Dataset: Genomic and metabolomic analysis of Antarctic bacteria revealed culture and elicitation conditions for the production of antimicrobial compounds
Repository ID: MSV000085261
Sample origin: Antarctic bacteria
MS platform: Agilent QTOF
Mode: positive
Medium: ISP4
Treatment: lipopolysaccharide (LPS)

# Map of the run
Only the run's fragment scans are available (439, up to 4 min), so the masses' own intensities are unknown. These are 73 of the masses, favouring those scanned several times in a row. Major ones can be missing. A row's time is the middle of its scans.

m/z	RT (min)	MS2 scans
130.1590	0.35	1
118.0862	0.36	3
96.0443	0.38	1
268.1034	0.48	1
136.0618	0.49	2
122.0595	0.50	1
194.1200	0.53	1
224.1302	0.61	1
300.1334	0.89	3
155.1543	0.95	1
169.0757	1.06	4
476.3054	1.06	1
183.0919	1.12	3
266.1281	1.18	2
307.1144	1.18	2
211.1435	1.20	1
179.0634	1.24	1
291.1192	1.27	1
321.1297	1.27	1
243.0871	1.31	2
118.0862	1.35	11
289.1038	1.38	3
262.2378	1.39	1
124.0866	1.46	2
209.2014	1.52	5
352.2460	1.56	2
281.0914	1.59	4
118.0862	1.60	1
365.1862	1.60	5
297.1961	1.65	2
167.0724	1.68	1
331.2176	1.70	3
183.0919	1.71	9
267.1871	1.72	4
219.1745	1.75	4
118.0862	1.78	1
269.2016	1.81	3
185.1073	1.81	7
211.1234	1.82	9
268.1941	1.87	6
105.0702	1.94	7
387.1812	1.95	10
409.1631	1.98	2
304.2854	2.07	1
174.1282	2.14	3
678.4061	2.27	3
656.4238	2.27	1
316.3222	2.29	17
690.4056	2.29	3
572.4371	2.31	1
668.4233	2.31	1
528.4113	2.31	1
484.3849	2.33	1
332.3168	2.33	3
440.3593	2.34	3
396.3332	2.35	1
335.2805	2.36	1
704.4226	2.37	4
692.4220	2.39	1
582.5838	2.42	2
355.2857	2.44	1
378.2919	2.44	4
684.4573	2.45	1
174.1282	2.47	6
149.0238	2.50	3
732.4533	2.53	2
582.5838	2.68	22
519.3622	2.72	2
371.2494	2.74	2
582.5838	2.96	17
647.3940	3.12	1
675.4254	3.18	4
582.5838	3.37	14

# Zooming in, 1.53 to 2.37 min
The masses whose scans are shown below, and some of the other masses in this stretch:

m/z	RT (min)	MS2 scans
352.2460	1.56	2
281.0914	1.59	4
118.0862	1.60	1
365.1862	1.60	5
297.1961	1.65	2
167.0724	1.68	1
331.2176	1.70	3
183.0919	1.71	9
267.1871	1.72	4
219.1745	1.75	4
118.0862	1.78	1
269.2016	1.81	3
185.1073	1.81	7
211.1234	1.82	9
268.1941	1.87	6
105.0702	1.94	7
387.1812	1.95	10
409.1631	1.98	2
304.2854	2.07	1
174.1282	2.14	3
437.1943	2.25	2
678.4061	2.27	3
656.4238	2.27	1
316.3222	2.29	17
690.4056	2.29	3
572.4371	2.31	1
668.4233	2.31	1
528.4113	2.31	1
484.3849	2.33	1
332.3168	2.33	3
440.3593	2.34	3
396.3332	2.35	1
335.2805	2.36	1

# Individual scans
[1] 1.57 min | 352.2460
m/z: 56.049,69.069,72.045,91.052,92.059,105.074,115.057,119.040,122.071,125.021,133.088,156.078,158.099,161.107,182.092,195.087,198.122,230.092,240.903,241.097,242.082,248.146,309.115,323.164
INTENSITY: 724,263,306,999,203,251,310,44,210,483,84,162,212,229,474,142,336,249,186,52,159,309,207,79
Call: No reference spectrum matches. No formula scored well. By mass alone: 72.045 C3H6NO+, 69.069 C5H9+, 56.049 C3H6N+.

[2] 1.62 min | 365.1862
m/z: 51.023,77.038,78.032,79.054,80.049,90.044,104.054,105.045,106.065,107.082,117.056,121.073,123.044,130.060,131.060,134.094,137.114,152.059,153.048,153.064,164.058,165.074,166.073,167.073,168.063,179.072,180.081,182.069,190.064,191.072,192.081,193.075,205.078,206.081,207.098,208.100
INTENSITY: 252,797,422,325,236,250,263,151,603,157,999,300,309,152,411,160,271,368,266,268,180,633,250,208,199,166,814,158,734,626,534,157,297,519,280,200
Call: C22H25N2O3+; most likely C22H24N2O3 as [M+H]+. No structure assigned. A better scan would help confirm this. Confidence 0.87.
Peaks:
206.081 = C11H12NO3+
192.081 = C14H10N+
190.064 = C14H8N+
180.081 = C13H10N+
168.063 = C8H10NO3+
153.064 = C7H9N2O2+
131.060 = C8H7N2+
123.044 = C7H7O2+
107.082 = C3H11N2O2+
106.065 = C7H8N+
105.045 = C6H5N2+
80.049 = C5H6N+
79.054 = C6H7+
78.032 = C5H4N+
77.038 = C6H5+
51.023 = C4H3+

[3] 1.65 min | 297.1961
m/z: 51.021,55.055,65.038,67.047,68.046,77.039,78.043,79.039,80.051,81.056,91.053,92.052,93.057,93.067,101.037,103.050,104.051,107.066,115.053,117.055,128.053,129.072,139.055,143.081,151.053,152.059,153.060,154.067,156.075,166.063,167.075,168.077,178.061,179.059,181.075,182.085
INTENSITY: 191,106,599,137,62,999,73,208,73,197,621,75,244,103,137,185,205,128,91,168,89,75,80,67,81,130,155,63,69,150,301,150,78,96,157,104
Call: C19H25N2O+; most likely C19H24N2O as [M+H]+. No structure assigned. Confidence 0.90.
Peaks:
181.075 = C12H9N2+
166.063 = C12H8N+
151.053 = C12H7+
139.055 = C11H7+
115.053 = C9H7+
101.037 = C8H5+
91.053 = C7H7+
80.051 = C5H6N+
77.039 = C6H5+
65.038 = C5H5+
55.055 = C4H7+
51.021 = C4H3+

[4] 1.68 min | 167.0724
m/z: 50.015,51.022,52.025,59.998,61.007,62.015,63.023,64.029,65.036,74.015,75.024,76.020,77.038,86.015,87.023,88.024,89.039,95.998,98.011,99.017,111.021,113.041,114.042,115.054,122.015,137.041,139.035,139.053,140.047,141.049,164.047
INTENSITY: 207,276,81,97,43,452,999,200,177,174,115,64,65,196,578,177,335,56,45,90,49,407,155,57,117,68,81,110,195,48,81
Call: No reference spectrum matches. No formula scored well. Neutral losses: C2H7N to 122.015, 3 H2O to 113.041. By mass alone: 89.039 C7H5+.

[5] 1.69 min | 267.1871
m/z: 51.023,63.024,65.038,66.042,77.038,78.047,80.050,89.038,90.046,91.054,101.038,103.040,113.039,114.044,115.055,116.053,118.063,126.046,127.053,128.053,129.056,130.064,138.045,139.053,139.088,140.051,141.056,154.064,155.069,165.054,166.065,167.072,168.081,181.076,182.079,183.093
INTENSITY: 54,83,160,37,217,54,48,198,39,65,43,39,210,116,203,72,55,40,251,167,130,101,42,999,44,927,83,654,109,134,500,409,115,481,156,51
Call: Likely calcium adduct ion: CaC14H29NO+. Confidence 0.55.

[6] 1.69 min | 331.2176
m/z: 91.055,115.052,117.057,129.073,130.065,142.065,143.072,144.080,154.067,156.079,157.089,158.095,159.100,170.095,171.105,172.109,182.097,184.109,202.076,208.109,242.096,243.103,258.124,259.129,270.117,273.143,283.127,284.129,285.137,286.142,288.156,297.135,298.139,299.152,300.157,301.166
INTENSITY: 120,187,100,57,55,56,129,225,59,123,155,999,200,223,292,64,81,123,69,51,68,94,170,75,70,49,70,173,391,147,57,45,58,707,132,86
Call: Tentatively CN1C(=CC2=[N+](C)c3ccccc3C2(C)C)C(C)(C)c2ccccc21 (C23H27N2, [M]+). Confidence 0.60.
Peaks:
301.166 = C21H21N2+ (loss of C2H6)
208.109 = C15H14N+
182.097 = C13H12N+
170.095 = C12H12N+
158.095 = C11H12N+
156.079 = C11H10N+
144.080 = C10H10N+
142.065 = C10H8N+
130.065 = C9H8N+
91.055 = C7H7+
Candidates for C23H27N2 [M]+, with the chance of each:
CN1C(=CC2=[N+](C)c3ccccc3C2(C)C)C(C)(C)c2ccccc21, p=0.60
something else, p=0.40

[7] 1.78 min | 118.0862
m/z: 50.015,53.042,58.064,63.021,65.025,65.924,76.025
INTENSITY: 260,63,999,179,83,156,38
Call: Best ion formula, uncertain: C5H12NO2+. Confidence 0.78.
Peaks:
58.064 = C3H8N+ (loss of C2H4O2)

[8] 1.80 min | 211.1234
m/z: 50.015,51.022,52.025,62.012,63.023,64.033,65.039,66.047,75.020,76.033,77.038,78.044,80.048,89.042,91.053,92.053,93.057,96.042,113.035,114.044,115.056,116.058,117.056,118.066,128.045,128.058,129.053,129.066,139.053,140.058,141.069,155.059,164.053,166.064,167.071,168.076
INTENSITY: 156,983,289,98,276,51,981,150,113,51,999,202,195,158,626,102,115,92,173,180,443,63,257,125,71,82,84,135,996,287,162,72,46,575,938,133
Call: C14H15N2+; most likely C14H14N2 as [M+H]+. No structure assigned. Confidence 0.87.
Peaks:
166.064 = C12H8N+ (loss of C2H7N)
155.059 = C10H7N2+ (loss of C4H8)
141.069 = C11H9+ (loss of C3H6N2)
139.053 = C11H7+ (loss of C3H8N2)
118.066 = C8H8N+ (loss of C6H7N)
91.053 = C7H7+
80.048 = C5H6N+
77.038 = C6H5+
65.039 = C5H5+
63.023 = C5H3+
51.022 = C4H3+
Candidates for C14H14N2 [M+H]+, with the chance of each:
N,N-diphenylaziridin-1-amine, c1ccc(N(c2ccccc2)N2CC2)cc1, p=0.07
2-ethenyl-1,1-diphenylhydrazine, C=CNN(c1ccccc1)c1ccccc1, p=0.05
something else, p=0.88

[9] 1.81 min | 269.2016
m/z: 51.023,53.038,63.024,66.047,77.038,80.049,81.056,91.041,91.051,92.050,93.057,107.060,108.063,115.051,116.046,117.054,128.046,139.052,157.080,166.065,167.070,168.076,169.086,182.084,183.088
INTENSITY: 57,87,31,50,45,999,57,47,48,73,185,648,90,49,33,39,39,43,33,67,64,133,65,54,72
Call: Likely 6PPD, CC(C)CC(C)Nc1ccc(Nc2ccccc2)cc1 (C18H24N2, [M+H]+). Confidence 0.88.
Peaks:
139.052 = C11H7+
107.060 = C6H7N2+
92.050 = C6H6N+
80.049 = C5H6N+
77.038 = C6H5+ phenyl
53.038 = C4H5+
51.023 = C4H3+
Candidates for C18H24N2 [M+H]+, with the chance of each:
6PPD, CC(C)CC(C)Nc1ccc(Nc2ccccc2)cc1, p=0.88
4-N-hexan-2-yl-1-N-phenylbenzene-1,4-diamine, CCCCC(C)Nc1ccc(Nc2ccccc2)cc1, p=0.04
something else, p=0.08

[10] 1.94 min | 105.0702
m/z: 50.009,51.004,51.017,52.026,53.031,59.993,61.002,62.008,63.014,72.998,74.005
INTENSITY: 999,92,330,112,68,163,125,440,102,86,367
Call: The ion is C8H9+. Much of the strong signal is not assigned to this ion.

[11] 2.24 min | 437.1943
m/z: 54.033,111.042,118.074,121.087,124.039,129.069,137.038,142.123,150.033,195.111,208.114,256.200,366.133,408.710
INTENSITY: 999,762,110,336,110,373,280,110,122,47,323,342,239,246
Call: Best ion formula, uncertain: C24H30NaO6+. A better scan would help confirm this. Much of the strong signal is not assigned to this ion.

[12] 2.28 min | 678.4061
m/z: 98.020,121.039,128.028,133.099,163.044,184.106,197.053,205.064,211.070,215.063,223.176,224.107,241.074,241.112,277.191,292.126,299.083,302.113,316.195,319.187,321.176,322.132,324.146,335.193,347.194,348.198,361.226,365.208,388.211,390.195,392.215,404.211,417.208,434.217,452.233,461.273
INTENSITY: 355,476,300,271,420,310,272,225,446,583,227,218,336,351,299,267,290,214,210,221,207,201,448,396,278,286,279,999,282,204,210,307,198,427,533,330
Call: C32H57N5NaO9+; most likely C32H57N5O9 as [M+Na]+. No structure assigned. Another ion of the same compound would help confirm this. Confidence 0.83.
Peaks:
241.112 = C6H17N4O6+
224.107 = C15H14NO+
205.064 = C15H9O+
121.039 = C6H5N2O+
98.020 = C2H5NNaO2+

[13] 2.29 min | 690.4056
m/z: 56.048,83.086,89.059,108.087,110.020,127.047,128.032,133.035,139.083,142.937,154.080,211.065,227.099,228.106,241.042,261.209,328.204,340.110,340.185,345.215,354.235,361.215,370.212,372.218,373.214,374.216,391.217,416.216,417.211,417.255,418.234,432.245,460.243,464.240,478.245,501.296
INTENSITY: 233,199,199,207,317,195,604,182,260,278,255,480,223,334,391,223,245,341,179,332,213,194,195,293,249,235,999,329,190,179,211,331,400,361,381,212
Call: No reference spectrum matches. No formula scored well. By mass alone: 89.059 C4H9O2+, 83.086 C6H11+, 56.048 C3H6N+.

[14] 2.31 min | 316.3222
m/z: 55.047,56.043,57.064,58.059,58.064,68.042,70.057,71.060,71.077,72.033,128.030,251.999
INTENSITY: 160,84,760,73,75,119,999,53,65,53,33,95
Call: The ion is C19H42NO2+. A better scan would help confirm this. Much of the strong signal is not assigned to this ion.

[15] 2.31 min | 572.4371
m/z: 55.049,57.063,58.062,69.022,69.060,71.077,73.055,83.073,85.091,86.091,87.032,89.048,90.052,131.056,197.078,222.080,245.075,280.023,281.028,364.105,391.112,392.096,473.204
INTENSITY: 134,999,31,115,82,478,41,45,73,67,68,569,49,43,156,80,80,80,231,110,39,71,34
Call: The ion is C28H62NO10+. A better scan would help confirm this. Much of the strong signal is not assigned to this ion.

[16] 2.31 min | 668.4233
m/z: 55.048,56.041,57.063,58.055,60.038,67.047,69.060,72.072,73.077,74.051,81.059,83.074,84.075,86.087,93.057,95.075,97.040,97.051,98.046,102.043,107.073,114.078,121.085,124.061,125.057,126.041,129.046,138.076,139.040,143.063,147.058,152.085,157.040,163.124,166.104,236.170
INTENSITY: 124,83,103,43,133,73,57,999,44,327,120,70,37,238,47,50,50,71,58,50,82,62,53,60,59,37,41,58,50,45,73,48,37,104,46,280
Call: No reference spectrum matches. No formula scored well. By mass alone: 121.085 C5H13O3+, 97.040 C4H5N2O+.

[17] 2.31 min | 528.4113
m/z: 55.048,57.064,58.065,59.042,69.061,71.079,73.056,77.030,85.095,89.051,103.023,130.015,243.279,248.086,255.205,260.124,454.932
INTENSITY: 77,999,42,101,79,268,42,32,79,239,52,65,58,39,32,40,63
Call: Best ion formula, uncertain: C26H58NO9+. A better scan would help confirm this. Much of the strong signal is not assigned to this ion.

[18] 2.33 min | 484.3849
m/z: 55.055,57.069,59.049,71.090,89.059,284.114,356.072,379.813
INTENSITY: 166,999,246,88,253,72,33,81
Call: C24H54NO8+; most likely C24H50O8 as [M+NH4]+. No structure assigned. Confidence 0.87.
Peaks:
89.059 = C4H9O2+
59.049 = C3H7O+
57.069 = C4H9+
55.055 = C4H7+
Candidates for C24H50O8 [M+NH4]+, with the chance of each:
CCCCCCCCCCOCCOCCOCCOCCOCCOCCOCCO, p=0.50
CC(C)CCCCCCCOCCOCCOCCOCCOCCOCCOCCO, p=0.05
CCCCCCCCOCCOCCOCCOCCOCCOCCOCCOCC, p=0.04
something else, p=0.41

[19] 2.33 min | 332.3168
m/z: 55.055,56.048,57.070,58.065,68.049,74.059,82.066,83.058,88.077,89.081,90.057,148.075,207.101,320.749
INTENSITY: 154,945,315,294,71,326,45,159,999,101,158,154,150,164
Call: The ion is C19H42NO3+. Confidence 0.96.
Peaks:
82.066 = C5H8N+
74.059 = C3H8NO+
68.049 = C4H6N+
58.065 = C3H8N+
57.070 = C4H9+
56.048 = C3H6N+
55.055 = C4H7+
Candidates for C19H41NO3 [M+H]+, with the chance of each:
CCCCCCCCCCCCCCC[N+]([O-])(CCO)CCO (in silico), p=0.13
2-[3-dodecoxypropyl(2-hydroxyethyl)amino]ethanol, CCCCCCCCCCCCOCCCN(CCO)CCO, p=0.04
CCCCCCCCCCCCCCOCN(CCO)CCO (in silico), p=0.03
something else, p=0.80

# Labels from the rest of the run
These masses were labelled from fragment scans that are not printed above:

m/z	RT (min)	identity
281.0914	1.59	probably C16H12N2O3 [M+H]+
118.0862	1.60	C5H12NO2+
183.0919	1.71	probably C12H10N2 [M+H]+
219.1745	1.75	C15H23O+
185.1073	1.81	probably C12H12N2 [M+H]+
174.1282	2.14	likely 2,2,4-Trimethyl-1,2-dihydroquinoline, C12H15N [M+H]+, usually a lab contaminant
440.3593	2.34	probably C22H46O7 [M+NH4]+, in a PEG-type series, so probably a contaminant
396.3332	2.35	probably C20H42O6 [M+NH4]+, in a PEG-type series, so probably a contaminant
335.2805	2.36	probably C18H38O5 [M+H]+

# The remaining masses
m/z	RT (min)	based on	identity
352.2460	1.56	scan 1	unassigned
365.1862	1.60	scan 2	probably C22H24N2O3 [M+H]+
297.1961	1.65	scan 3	probably C19H24N2O [M+H]+
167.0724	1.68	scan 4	unassigned
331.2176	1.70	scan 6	tentatively CN1C(=CC2=[N+](C)c3ccccc3C2(C)C)C(C)(C)c2ccccc21, C23H27N2 [M]+, usually a lab contaminant
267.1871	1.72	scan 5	probably a calcium adduct ion
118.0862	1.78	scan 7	tentatively C5H12NO2+
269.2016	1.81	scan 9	likely 6PPD, C18H24N2 [M+H]+, usually a lab contaminant
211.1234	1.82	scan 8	probably C14H14N2 [M+H]+
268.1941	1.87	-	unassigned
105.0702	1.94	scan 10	probably C8H9+ (the spectrum may be mixed)
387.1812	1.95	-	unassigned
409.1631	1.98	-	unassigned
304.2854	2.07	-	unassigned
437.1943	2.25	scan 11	tentatively C24H30NaO6+ (the spectrum may be mixed)
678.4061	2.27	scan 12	probably C32H57N5O9 [M+Na]+
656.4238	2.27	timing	probably [M+H]+ of the molecule that gives 678.4061 (C32H57N5O9)
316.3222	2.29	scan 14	probably C19H42NO2+ (the spectrum may be mixed)
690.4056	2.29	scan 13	unassigned
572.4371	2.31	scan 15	probably C28H62NO10+ (the spectrum may be mixed), in a PEG-type series, so probably a contaminant
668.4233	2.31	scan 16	unassigned
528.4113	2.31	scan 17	tentatively C26H58NO9+ (the spectrum may be mixed), in a PEG-type series, so probably a contaminant
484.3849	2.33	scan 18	probably C24H50O8 [M+NH4]+, in a PEG-type series, so probably a contaminant
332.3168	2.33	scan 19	C19H42NO3+

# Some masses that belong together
- At 2.27 min, 2 masses probably come from one molecule, C32H57N5O9: 678.4061 [M+Na]+ and 656.4238 [M+H]+.